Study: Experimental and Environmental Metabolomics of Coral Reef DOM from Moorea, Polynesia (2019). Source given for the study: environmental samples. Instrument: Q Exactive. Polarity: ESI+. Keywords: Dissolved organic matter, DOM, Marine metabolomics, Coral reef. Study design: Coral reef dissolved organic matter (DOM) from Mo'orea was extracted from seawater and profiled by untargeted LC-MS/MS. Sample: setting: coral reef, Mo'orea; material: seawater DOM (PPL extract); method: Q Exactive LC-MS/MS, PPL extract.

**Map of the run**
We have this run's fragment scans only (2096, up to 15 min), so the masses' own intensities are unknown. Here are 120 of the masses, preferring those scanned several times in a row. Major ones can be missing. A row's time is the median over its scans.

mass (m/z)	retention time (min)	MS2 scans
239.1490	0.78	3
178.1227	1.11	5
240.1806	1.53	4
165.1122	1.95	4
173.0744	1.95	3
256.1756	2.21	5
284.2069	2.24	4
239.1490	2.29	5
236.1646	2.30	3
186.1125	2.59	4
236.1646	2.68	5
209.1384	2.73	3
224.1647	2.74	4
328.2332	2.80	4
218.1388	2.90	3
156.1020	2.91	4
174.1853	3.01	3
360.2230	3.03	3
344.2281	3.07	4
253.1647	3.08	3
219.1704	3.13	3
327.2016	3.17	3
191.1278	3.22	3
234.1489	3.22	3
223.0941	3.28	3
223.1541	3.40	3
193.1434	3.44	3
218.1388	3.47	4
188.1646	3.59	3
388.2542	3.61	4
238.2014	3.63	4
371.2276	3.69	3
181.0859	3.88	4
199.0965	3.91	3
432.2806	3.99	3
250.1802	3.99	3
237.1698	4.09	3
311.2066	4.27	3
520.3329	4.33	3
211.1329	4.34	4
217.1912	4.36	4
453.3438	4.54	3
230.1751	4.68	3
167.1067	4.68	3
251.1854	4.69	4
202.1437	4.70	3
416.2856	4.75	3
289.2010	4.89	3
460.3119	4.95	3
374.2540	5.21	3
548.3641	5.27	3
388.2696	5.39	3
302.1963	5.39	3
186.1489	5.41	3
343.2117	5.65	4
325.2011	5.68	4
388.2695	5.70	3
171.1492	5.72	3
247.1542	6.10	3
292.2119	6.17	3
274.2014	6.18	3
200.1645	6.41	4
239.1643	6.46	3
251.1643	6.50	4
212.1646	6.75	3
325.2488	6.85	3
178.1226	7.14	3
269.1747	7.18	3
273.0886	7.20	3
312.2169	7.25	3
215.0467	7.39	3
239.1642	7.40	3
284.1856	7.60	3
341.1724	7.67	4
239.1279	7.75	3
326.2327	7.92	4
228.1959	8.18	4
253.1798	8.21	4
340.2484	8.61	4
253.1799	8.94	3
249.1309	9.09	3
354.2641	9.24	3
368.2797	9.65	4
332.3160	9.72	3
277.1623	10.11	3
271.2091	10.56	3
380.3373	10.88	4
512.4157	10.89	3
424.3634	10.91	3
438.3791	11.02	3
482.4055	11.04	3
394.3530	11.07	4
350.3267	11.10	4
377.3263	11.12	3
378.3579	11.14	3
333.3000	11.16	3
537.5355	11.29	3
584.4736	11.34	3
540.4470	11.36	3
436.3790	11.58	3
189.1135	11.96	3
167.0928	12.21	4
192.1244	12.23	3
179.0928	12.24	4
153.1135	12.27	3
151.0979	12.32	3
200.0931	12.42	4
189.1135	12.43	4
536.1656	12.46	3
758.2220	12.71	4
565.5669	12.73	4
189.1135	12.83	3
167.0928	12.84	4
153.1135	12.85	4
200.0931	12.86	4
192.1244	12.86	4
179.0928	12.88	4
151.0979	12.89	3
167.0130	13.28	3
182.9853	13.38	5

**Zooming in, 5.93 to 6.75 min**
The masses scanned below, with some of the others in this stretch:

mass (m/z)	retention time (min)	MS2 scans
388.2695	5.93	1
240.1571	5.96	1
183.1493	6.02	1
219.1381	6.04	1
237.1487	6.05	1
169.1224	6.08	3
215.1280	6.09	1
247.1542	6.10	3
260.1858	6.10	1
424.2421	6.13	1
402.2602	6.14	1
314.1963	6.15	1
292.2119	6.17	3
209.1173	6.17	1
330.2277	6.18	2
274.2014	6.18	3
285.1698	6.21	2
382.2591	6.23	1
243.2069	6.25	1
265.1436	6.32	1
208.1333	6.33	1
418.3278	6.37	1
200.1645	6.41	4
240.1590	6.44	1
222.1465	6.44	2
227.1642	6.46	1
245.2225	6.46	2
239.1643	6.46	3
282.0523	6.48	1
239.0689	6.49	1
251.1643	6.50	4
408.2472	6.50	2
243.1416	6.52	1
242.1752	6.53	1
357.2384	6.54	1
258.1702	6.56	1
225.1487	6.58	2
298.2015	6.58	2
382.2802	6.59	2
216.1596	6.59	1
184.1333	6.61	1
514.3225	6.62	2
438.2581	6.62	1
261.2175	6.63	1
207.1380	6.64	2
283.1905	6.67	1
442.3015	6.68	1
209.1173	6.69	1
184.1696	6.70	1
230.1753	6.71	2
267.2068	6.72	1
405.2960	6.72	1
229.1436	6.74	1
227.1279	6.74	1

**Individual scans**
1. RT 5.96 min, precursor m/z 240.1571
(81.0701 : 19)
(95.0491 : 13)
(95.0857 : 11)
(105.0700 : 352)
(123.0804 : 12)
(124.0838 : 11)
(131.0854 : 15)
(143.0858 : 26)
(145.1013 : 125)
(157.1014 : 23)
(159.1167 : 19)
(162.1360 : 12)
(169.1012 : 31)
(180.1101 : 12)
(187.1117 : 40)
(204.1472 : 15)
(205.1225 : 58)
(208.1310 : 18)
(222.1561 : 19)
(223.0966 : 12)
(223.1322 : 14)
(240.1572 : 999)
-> Ion formula C11H23NNaO3+; adduct and structure open. This ion alone may not settle the call.
Annotated peaks:
  m/z 240.1572 C11H23NNaO3+ precursor
  m/z 208.1310 C10H19NNaO2+
  m/z 145.1013 C11H13+
  m/z 131.0854 C10H11+
  m/z 105.0700 C8H9+
  m/z 81.0701 C6H9+

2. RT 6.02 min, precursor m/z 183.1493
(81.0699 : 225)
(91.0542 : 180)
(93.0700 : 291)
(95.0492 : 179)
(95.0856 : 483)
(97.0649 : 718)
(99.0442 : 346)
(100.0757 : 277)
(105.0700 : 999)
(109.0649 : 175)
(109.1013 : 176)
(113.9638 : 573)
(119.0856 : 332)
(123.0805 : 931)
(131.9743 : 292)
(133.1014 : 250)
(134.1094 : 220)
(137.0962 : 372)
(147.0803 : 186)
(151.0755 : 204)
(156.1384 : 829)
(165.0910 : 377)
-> C10H19N2O+; most likely C10H18N2O as [M+H]+. No structure assigned. This scan alone may not settle the call.
Annotated peaks:
  m/z 156.1384 C9H18NO+
  m/z 137.0962 C9H13O+
  m/z 123.0805 C8H11O+
  m/z 119.0856 C9H11+
  m/z 109.1013 C8H13+
  m/z 109.0649 C7H9O+
  m/z 105.0700 C8H9+
  m/z 100.0757 C5H10NO+
  m/z 97.0649 C6H9O+
  m/z 95.0856 C7H11+
  m/z 95.0492 C6H7O+
  m/z 93.0700 C7H9+
  m/z 91.0542 C7H7+
  m/z 81.0699 C6H9+

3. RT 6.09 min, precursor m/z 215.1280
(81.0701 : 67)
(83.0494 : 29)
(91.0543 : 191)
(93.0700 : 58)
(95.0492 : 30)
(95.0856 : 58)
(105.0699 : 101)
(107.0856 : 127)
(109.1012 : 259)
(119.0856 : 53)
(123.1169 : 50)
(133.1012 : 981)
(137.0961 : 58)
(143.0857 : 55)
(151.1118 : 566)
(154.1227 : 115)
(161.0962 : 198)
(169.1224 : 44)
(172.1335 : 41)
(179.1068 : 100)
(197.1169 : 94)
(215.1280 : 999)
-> A weak lead: FA 11:2;O2, C11H18O4, [M+H]+.
Annotated peaks:
  m/z 215.1280 C11H19O4+ precursor
  m/z 197.1169 C11H17O3+
  m/z 179.1068 C11H15O2+
  m/z 169.1224 C10H17O2+
  m/z 161.0962 C11H13O+
  m/z 151.1118 C10H15O+
  m/z 143.0857 C11H11+
  m/z 137.0961 C9H13O+
  m/z 133.1012 C10H13+
  m/z 123.1169 C9H15+
  m/z 119.0856 C9H11+
  m/z 109.1012 C8H13+
  m/z 107.0856 C8H11+
  m/z 105.0699 C8H9+
  m/z 95.0856 C7H11+
  m/z 93.0700 C7H9+
  m/z 91.0543 C7H7+
  m/z 81.0701 C6H9+

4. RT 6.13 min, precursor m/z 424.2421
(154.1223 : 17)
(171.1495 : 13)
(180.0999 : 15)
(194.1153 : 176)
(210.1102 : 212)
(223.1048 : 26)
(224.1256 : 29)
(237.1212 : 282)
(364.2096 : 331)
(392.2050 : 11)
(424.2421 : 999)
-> C19H35N3NaO6+; most likely C19H35N3O6 as [M+Na]+. No structure assigned.
Annotated peaks:
  m/z 424.2421 C19H35N3NaO6+ precursor
  m/z 364.2096 C18H31NNaO5+
  m/z 237.1212 C10H18N2NaO3+
  m/z 224.1256 C10H19NNaO3+
  m/z 223.1048 C9H16N2NaO3+
  m/z 210.1102 C9H17NNaO3+
  m/z 194.1153 C9H17NNaO2+
  m/z 180.0999 C8H15NNaO2+
  m/z 171.1495 C9H19N2O+
  m/z 154.1223 C9H16NO+

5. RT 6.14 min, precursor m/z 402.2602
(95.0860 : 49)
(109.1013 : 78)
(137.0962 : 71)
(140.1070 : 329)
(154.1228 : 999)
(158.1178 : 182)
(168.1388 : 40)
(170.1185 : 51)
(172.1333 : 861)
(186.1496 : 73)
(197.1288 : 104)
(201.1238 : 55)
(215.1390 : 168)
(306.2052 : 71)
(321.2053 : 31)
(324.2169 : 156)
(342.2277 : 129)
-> Comes out with scan 4, and the two masses fit one molecule, C19H35N3O6, as [M+Na]+ there and [M+H]+ here. So this ion is probably C19H36N3O6+.
Annotated peaks:
  m/z 342.2277 C18H32NO5+
  m/z 324.2169 C18H30NO4+
  m/z 215.1390 C10H19N2O3+
  m/z 201.1238 C9H17N2O3+
  m/z 197.1288 C10H17N2O2+
  m/z 186.1496 C10H20NO2+
  m/z 172.1333 C9H18NO2+
  m/z 170.1185 C9H16NO2+
  m/z 158.1178 C8H16NO2+
  m/z 154.1228 C9H16NO+
  m/z 140.1070 C8H14NO+
  m/z 137.0962 C9H13O+
  m/z 109.1013 C8H13+
  m/z 95.0860 C7H11+

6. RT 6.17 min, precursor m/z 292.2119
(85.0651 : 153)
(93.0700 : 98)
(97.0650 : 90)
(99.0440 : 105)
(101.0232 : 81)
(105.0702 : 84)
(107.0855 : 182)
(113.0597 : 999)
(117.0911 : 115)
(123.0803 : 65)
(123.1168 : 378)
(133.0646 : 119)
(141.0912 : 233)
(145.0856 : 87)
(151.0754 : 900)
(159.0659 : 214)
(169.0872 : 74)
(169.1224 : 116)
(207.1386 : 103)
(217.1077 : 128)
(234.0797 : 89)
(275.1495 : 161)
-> C14H30NO5+; most likely C14H26O5 as [M+NH4]+. No structure assigned.
Annotated peaks:
  m/z 207.1386 C13H19O2+
  m/z 159.0659 C7H11O4+
  m/z 151.0754 C9H11O2+
  m/z 145.0856 C7H13O3+
  m/z 141.0912 C8H13O2+
  m/z 133.0646 C9H9O+
  m/z 123.1168 C9H15+
  m/z 123.0803 C8H11O+
  m/z 117.0911 C6H13O2+
  m/z 113.0597 C6H9O2+
  m/z 107.0855 C8H11+
  m/z 105.0702 C8H9+
  m/z 101.0232 C4H5O3+
  m/z 99.0440 C5H7O2+
  m/z 97.0650 C6H9O+
  m/z 93.0700 C7H9+
  m/z 85.0651 C5H9O+

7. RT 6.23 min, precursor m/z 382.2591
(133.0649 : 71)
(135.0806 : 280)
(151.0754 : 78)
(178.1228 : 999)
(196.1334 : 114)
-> Tentative composition C21H36NO5+.
Annotated peaks:
  m/z 196.1334 C11H18NO2+
  m/z 178.1228 C11H16NO+
  m/z 151.0754 C9H11O2+
  m/z 135.0806 C9H11O+
  m/z 133.0649 C9H9O+

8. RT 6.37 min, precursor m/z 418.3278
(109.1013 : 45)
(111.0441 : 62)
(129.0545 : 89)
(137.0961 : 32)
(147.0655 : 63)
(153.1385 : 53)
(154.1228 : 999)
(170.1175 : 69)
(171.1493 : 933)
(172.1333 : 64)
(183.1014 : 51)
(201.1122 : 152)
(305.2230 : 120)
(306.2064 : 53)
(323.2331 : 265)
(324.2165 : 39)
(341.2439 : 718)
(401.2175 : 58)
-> Small ions: 172.1333 C9H18NO2+, 171.1493 C9H19N2O+, 170.1175 C9H16NO2+, 154.1228 C9H16NO+, 153.1385 C9H17N2+, 147.0655 C6H11O4+, 129.0545 C6H9O3+, 111.0441 C6H7O2+. Candidate ion formulas, none certain: C21H44N3O5+ 0.13. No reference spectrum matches.

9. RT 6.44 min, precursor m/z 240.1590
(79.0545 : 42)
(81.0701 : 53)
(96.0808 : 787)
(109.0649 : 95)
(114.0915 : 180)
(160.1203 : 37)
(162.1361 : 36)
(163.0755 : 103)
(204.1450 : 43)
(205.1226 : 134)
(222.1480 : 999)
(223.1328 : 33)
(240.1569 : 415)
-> Ion formula C13H22NO3+; adduct and structure open.
Annotated peaks:
  m/z 240.1569 C13H22NO3+ precursor
  m/z 205.1226 C13H17O2+
  m/z 163.0755 C10H11O2+
  m/z 114.0915 C6H12NO+
  m/z 109.0649 C7H9O+
  m/z 96.0808 C6H10N+
  m/z 81.0701 C6H9+
  m/z 79.0545 C6H7+

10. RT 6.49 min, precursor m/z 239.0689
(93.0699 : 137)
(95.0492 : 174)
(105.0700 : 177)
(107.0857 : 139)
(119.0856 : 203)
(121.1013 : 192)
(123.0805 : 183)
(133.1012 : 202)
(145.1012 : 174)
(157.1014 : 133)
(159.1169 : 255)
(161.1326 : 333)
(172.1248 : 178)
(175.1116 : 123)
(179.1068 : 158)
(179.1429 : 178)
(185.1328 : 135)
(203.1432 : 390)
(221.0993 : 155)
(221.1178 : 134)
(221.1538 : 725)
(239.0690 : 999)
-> Small ions: 119.0856 C9H11+, 105.0700 C8H9+, 95.0492 C6H7O+, 93.0699 C7H9+. No confident formula. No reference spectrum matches.

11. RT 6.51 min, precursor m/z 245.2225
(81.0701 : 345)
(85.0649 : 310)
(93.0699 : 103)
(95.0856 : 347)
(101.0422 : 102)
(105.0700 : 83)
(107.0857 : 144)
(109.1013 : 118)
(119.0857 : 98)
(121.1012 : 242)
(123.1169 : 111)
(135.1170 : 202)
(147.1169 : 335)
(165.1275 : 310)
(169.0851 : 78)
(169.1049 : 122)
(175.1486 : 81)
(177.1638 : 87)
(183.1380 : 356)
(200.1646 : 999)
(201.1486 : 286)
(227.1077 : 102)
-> Ion formula C13H29N2O2+; adduct and structure open. This ion alone may not settle the call.
Annotated peaks:
  m/z 200.1646 C11H22NO2+
  m/z 135.1170 C10H15+
  m/z 123.1169 C9H15+
  m/z 121.1012 C9H13+
  m/z 119.0857 C9H11+
  m/z 109.1013 C8H13+
  m/z 107.0857 C8H11+
  m/z 105.0700 C8H9+
  m/z 95.0856 C7H11+
  m/z 93.0699 C7H9+
  m/z 85.0649 C5H9O+
  m/z 81.0701 C6H9+

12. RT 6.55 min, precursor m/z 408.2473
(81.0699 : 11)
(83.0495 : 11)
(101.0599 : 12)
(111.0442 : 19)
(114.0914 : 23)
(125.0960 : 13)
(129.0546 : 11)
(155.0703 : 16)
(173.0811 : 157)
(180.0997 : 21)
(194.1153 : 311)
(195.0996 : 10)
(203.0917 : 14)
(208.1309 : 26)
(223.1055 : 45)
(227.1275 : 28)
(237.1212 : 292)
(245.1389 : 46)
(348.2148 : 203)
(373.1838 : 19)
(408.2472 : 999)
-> C19H35N3NaO5+; most likely C19H35N3O5 as [M+Na]+. No structure assigned.
Annotated peaks:
  m/z 408.2472 C19H35N3NaO5+ precursor
  m/z 348.2148 C18H31NNaO4+
  m/z 245.1389 C12H21O5+
  m/z 237.1212 C10H18N2NaO3+
  m/z 227.1275 C12H19O4+
  m/z 223.1055 C9H16N2NaO3+
  m/z 208.1309 C10H19NNaO2+
  m/z 203.0917 C9H15O5+
  m/z 194.1153 C9H17NNaO2+
  m/z 180.0997 C8H15NNaO2+
  m/z 173.0811 C8H13O4+
  m/z 155.0703 C8H11O3+
  m/z 125.0960 C8H13O+
  m/z 114.0914 C6H12NO+
  m/z 111.0442 C6H7O2+

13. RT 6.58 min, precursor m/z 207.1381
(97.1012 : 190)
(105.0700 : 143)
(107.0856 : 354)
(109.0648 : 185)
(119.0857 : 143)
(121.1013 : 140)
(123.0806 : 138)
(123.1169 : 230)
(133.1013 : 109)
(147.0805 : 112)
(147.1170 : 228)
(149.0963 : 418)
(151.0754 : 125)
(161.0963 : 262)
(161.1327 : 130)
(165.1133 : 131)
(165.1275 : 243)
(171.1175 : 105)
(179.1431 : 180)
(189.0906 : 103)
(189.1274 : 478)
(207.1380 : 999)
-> Ion formula C13H19O2+; adduct and structure open.
Annotated peaks:
  m/z 207.1380 C13H19O2+ precursor
  m/z 189.1274 C13H17O+
  m/z 179.1431 C12H19O+
  m/z 171.1175 C13H15+
  m/z 165.1275 C11H17O+
  m/z 161.1327 C12H17+
  m/z 161.0963 C11H13O+
  m/z 151.0754 C9H11O2+
  m/z 149.0963 C10H13O+
  m/z 147.1170 C11H15+
  m/z 147.0805 C10H11O+
  m/z 133.1013 C10H13+
  m/z 123.1169 C9H15+
  m/z 123.0806 C8H11O+
  m/z 121.1013 C9H13+
  m/z 119.0857 C9H11+
  m/z 109.0648 C7H9O+
  m/z 107.0856 C8H11+
  m/z 105.0700 C8H9+
  m/z 97.1012 C7H13+

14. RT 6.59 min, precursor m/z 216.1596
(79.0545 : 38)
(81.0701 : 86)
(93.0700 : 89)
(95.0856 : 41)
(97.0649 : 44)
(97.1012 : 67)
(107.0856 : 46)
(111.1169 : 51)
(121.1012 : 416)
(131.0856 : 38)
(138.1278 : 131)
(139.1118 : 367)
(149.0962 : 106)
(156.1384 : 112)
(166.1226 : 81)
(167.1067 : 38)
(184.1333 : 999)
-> Ion formula C11H22NO3+; adduct and structure open. Class: Fatty Acyls.
Annotated peaks:
  m/z 184.1333 C10H18NO2+
  m/z 166.1226 C10H16NO+
  m/z 156.1384 C9H18NO+
  m/z 149.0962 C10H13O+
  m/z 139.1118 C9H15O+
  m/z 138.1278 C9H16N+
  m/z 121.1012 C9H13+
  m/z 111.1169 C8H15+
  m/z 107.0856 C8H11+
  m/z 97.1012 C7H13+
  m/z 97.0649 C6H9O+
  m/z 95.0856 C7H11+
  m/z 93.0700 C7H9+
  m/z 81.0701 C6H9+

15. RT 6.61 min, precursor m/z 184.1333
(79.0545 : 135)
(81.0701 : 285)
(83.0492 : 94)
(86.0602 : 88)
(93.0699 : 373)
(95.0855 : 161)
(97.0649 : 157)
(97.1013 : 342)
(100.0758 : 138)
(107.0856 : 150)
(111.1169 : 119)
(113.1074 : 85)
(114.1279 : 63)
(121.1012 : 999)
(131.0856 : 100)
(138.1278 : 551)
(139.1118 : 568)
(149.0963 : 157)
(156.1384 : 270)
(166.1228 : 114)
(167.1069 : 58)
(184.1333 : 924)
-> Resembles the [M+H-H2O]+ spectrum of Sebacic acid (O=C(O)CCCCCCCCC(=O)O, m/z 185.1172); the precursor differs by +HN -O. Ion formula C10H18NO2+. Treat the relationship as a lead only.
Annotated peaks:
  m/z 184.1333 C10H18NO2+ precursor
  m/z 167.1069 C10H15O2+
  m/z 166.1228 C10H16NO+
  m/z 156.1384 C9H18NO+
  m/z 149.0963 C10H13O+
  m/z 139.1118 C9H15O+
  m/z 138.1278 C9H16N+
  m/z 131.0856 C10H11+
  m/z 121.1012 C9H13+
  m/z 111.1169 C8H15+
  m/z 107.0856 C8H11+
  m/z 97.1013 C7H13+
  m/z 97.0649 C6H9O+
  m/z 95.0855 C7H11+
  m/z 93.0699 C7H9+
  m/z 83.0492 C5H7O+
  m/z 81.0701 C6H9+
  m/z 79.0545 C6H7+

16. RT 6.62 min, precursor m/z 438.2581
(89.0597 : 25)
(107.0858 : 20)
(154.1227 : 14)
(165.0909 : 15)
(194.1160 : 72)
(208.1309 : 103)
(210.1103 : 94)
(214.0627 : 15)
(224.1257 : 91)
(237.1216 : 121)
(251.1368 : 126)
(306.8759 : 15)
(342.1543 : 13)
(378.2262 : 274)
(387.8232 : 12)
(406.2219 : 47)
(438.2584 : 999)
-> Tentative composition C20H37N3NaO6+. This ion alone may not settle the call.
Annotated peaks:
  m/z 438.2584 C20H37N3NaO6+ precursor
  m/z 378.2262 C19H33NNaO5+
  m/z 251.1368 C11H20N2NaO3+
  m/z 237.1216 C10H18N2NaO3+
  m/z 224.1257 C10H19NNaO3+
  m/z 210.1103 C9H17NNaO3+
  m/z 208.1309 C10H19NNaO2+
  m/z 194.1160 C9H17NNaO2+
  m/z 165.0909 C10H13O2+
  m/z 154.1227 C9H16NO+
  m/z 107.0858 C8H11+
  m/z 89.0597 C4H9O2+

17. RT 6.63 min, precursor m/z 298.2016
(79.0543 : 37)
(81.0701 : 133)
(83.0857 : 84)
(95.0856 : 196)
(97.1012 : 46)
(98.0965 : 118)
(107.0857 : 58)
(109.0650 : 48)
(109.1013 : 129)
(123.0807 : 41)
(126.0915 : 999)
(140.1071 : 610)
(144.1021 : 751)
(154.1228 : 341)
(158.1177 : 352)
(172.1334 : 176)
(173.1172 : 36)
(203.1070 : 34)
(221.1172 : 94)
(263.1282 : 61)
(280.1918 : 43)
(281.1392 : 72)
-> Ion formula C16H28NO4+; adduct and structure open.
Annotated peaks:
  m/z 280.1918 C16H26NO3+
  m/z 221.1172 C13H17O3+
  m/z 172.1334 C9H18NO2+
  m/z 158.1177 C8H16NO2+
  m/z 154.1228 C9H16NO+
  m/z 144.1021 C7H14NO2+
  m/z 140.1071 C8H14NO+
  m/z 126.0915 C7H12NO+
  m/z 123.0807 C8H11O+
  m/z 109.1013 C8H13+
  m/z 109.0650 C7H9O+
  m/z 107.0857 C8H11+
  m/z 98.0965 C6H12N+
  m/z 97.1012 C7H13+
  m/z 95.0856 C7H11+
  m/z 83.0857 C6H11+
  m/z 81.0701 C6H9+

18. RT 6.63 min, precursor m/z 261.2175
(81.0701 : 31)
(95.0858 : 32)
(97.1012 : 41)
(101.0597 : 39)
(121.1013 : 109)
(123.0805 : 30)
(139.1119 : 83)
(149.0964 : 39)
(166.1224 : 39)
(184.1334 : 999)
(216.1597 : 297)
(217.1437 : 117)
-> Tentative composition C13H29N2O3+. This ion alone may not settle the call.
Annotated peaks:
  m/z 216.1597 C11H22NO3+
  m/z 184.1334 C10H18NO2+
  m/z 139.1119 C9H15O+
  m/z 121.1013 C9H13+
  m/z 97.1012 C7H13+

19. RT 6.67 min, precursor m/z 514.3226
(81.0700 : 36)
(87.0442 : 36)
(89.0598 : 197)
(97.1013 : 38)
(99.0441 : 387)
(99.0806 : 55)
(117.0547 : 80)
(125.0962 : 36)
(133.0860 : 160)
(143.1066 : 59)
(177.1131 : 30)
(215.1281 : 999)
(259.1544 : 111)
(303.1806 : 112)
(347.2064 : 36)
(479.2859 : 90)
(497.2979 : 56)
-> C23H48NO11+; most likely C23H44O11 as [M+NH4]+. No structure assigned.
Annotated peaks:
  m/z 479.2859 C23H43O10+
  m/z 259.1544 C13H23O5+
  m/z 215.1281 C11H19O4+
  m/z 143.1066 C8H15O2+
  m/z 133.0860 C6H13O3+
  m/z 117.0547 C5H9O3+
  m/z 99.0806 C6H11O+
  m/z 99.0441 C5H7O2+
  m/z 89.0598 C4H9O2+

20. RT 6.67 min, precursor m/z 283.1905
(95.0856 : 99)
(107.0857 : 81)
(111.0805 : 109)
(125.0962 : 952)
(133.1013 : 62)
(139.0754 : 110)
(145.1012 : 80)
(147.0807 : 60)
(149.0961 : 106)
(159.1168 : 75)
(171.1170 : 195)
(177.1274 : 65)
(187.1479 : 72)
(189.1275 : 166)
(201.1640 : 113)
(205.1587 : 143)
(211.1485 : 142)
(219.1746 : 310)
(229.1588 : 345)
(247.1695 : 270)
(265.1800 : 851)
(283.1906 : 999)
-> C16H27O4+; most likely C16H26O4 as [M+H]+. No structure assigned.
Annotated peaks:
  m/z 283.1906 C16H27O4+ precursor
  m/z 265.1800 C16H25O3+
  m/z 247.1695 C16H23O2+
  m/z 229.1588 C16H21O+
  m/z 219.1746 C15H23O+
  m/z 211.1485 C16H19+
  m/z 205.1587 C14H21O+
  m/z 201.1640 C15H21+
  m/z 189.1275 C13H17O+
  m/z 187.1479 C14H19+
  m/z 177.1274 C12H17O+
  m/z 171.1170 C13H15+
  m/z 149.0961 C10H13O+
  m/z 147.0807 C10H11O+
  m/z 145.1012 C11H13+
  m/z 139.0754 C8H11O2+
  m/z 133.1013 C10H13+
  m/z 125.0962 C8H13O+
  m/z 111.0805 C7H11O+
  m/z 107.0857 C8H11+
  m/z 95.0856 C7H11+

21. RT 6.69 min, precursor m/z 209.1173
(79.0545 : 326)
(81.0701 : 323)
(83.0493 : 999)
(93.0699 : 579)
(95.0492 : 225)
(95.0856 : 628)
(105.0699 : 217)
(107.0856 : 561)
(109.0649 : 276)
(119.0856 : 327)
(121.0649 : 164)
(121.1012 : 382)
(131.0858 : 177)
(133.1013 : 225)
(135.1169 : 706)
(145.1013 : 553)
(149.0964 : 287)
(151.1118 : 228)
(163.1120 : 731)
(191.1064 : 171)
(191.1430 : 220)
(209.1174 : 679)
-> Ion formula C12H17O3+; adduct and structure open.
Annotated peaks:
  m/z 209.1174 C12H17O3+ precursor
  m/z 191.1064 C12H15O2+
  m/z 163.1120 C11H15O+
  m/z 151.1118 C10H15O+
  m/z 149.0964 C10H13O+
  m/z 145.1013 C11H13+
  m/z 135.1169 C10H15+
  m/z 133.1013 C10H13+
  m/z 131.0858 C10H11+
  m/z 121.1012 C9H13+
  m/z 121.0649 C8H9O+
  m/z 119.0856 C9H11+
  m/z 109.0649 C7H9O+
  m/z 107.0856 C8H11+
  m/z 105.0699 C8H9+
  m/z 95.0856 C7H11+
  m/z 95.0492 C6H7O+
  m/z 93.0699 C7H9+
  m/z 83.0493 C5H7O+
  m/z 81.0701 C6H9+
  m/z 79.0545 C6H7+

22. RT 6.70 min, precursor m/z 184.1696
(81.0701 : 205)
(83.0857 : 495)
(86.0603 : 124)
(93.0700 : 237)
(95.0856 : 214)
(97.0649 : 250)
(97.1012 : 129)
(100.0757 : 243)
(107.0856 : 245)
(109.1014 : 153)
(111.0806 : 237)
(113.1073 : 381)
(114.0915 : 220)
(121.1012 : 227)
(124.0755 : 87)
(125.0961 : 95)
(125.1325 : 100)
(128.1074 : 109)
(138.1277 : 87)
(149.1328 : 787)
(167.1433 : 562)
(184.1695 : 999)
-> Ion formula C11H22NO+; adduct and structure open.
Annotated peaks:
  m/z 184.1695 C11H22NO+ precursor
  m/z 167.1433 C11H19O+
  m/z 149.1328 C11H17+
  m/z 138.1277 C9H16N+
  m/z 128.1074 C7H14NO+
  m/z 125.1325 C9H17+
  m/z 125.0961 C8H13O+
  m/z 121.1012 C9H13+
  m/z 114.0915 C6H12NO+
  m/z 111.0806 C7H11O+
  m/z 109.1014 C8H13+
  m/z 107.0856 C8H11+
  m/z 100.0757 C5H10NO+
  m/z 97.1012 C7H13+
  m/z 97.0649 C6H9O+
  m/z 95.0856 C7H11+
  m/z 93.0700 C7H9+
  m/z 86.0603 C4H8NO+
  m/z 83.0857 C6H11+
  m/z 81.0701 C6H9+

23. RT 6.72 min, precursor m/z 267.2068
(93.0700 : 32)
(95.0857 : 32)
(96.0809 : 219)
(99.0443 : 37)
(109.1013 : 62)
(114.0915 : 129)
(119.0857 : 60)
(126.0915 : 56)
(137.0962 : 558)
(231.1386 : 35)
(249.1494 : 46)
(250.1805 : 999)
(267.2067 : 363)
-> Ion formula C15H27N2O2+; adduct and structure open.
Annotated peaks:
  m/z 267.2067 C15H27N2O2+ precursor
  m/z 250.1805 C15H24NO2+
  m/z 137.0962 C9H13O+
  m/z 126.0915 C7H12NO+
  m/z 119.0857 C9H11+
  m/z 114.0915 C6H12NO+
  m/z 109.1013 C8H13+
  m/z 96.0809 C6H10N+

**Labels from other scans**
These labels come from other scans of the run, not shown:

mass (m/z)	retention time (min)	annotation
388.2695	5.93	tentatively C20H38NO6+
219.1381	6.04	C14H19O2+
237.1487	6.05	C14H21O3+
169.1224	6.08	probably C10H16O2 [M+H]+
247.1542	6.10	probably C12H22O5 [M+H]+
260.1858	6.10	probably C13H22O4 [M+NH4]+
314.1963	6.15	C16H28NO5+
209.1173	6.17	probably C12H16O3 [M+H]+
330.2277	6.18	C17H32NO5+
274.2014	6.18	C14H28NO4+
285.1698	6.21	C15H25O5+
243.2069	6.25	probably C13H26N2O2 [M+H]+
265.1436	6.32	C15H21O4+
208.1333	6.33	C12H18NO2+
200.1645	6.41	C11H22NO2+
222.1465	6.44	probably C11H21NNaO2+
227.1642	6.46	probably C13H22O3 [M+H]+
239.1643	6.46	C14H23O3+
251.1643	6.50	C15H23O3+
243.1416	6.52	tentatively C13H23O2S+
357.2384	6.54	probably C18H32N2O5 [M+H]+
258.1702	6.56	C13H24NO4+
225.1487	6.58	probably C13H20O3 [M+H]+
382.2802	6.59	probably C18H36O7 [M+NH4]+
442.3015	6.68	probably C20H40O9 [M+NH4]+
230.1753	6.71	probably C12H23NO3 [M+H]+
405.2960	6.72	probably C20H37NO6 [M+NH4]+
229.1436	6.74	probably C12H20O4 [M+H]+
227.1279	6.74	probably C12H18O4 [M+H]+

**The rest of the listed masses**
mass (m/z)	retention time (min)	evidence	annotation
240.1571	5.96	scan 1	probably C11H23NNaO3+
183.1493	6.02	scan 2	probably C10H18N2O [M+H]+
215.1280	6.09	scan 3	tentatively FA 11:2;O2, C11H18O4 [M+H]+
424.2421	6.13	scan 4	probably C19H35N3O6 [M+Na]+
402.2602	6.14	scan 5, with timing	probably [M+H]+ of the molecule that gives 424.2421 (C19H35N3O6)
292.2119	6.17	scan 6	probably C14H26O5 [M+NH4]+
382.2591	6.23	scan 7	tentatively C21H36NO5+
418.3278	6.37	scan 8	no label
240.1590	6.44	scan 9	C13H22NO3+
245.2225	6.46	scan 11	probably C13H29N2O2+
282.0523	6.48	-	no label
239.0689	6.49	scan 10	no label
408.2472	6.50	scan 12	probably C19H35N3O5 [M+Na]+
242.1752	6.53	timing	probably [M+NH4]+ of the molecule that gives 225.1487 (C13H20O3)
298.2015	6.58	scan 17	C16H28NO4+
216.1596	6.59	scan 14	C11H22NO3+
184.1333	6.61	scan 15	C10H18NO2+
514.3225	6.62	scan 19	probably C23H44O11 [M+NH4]+, in a PEG-type series, so probably a contaminant
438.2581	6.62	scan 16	tentatively C20H37N3NaO6+
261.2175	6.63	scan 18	tentatively C13H29N2O3+
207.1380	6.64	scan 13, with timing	probably [M+H-H2O]+ of the molecule that gives 225.1487 (C13H20O3)
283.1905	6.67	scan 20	probably C16H26O4 [M+H]+
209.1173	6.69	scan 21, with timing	probably [M+H-H2O]+ of the molecule that gives 227.1279 (C12H18O4)
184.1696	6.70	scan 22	C11H22NO+
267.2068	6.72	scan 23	C15H27N2O2+

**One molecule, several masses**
- At 6.13 min, 2 masses probably come from one molecule, C19H35N3O6: 424.2421 [M+Na]+ and 402.2602 [M+H]+.
- At 6.58 min, 3 masses probably come from one molecule, C13H20O3: 225.1487 [M+H]+, 242.1752 [M+NH4]+ and 207.1380 [M+H-H2O]+.
- At 6.74 min, 2 masses probably come from one molecule, C12H18O4: 227.1279 [M+H]+ and 209.1173 [M+H-H2O]+.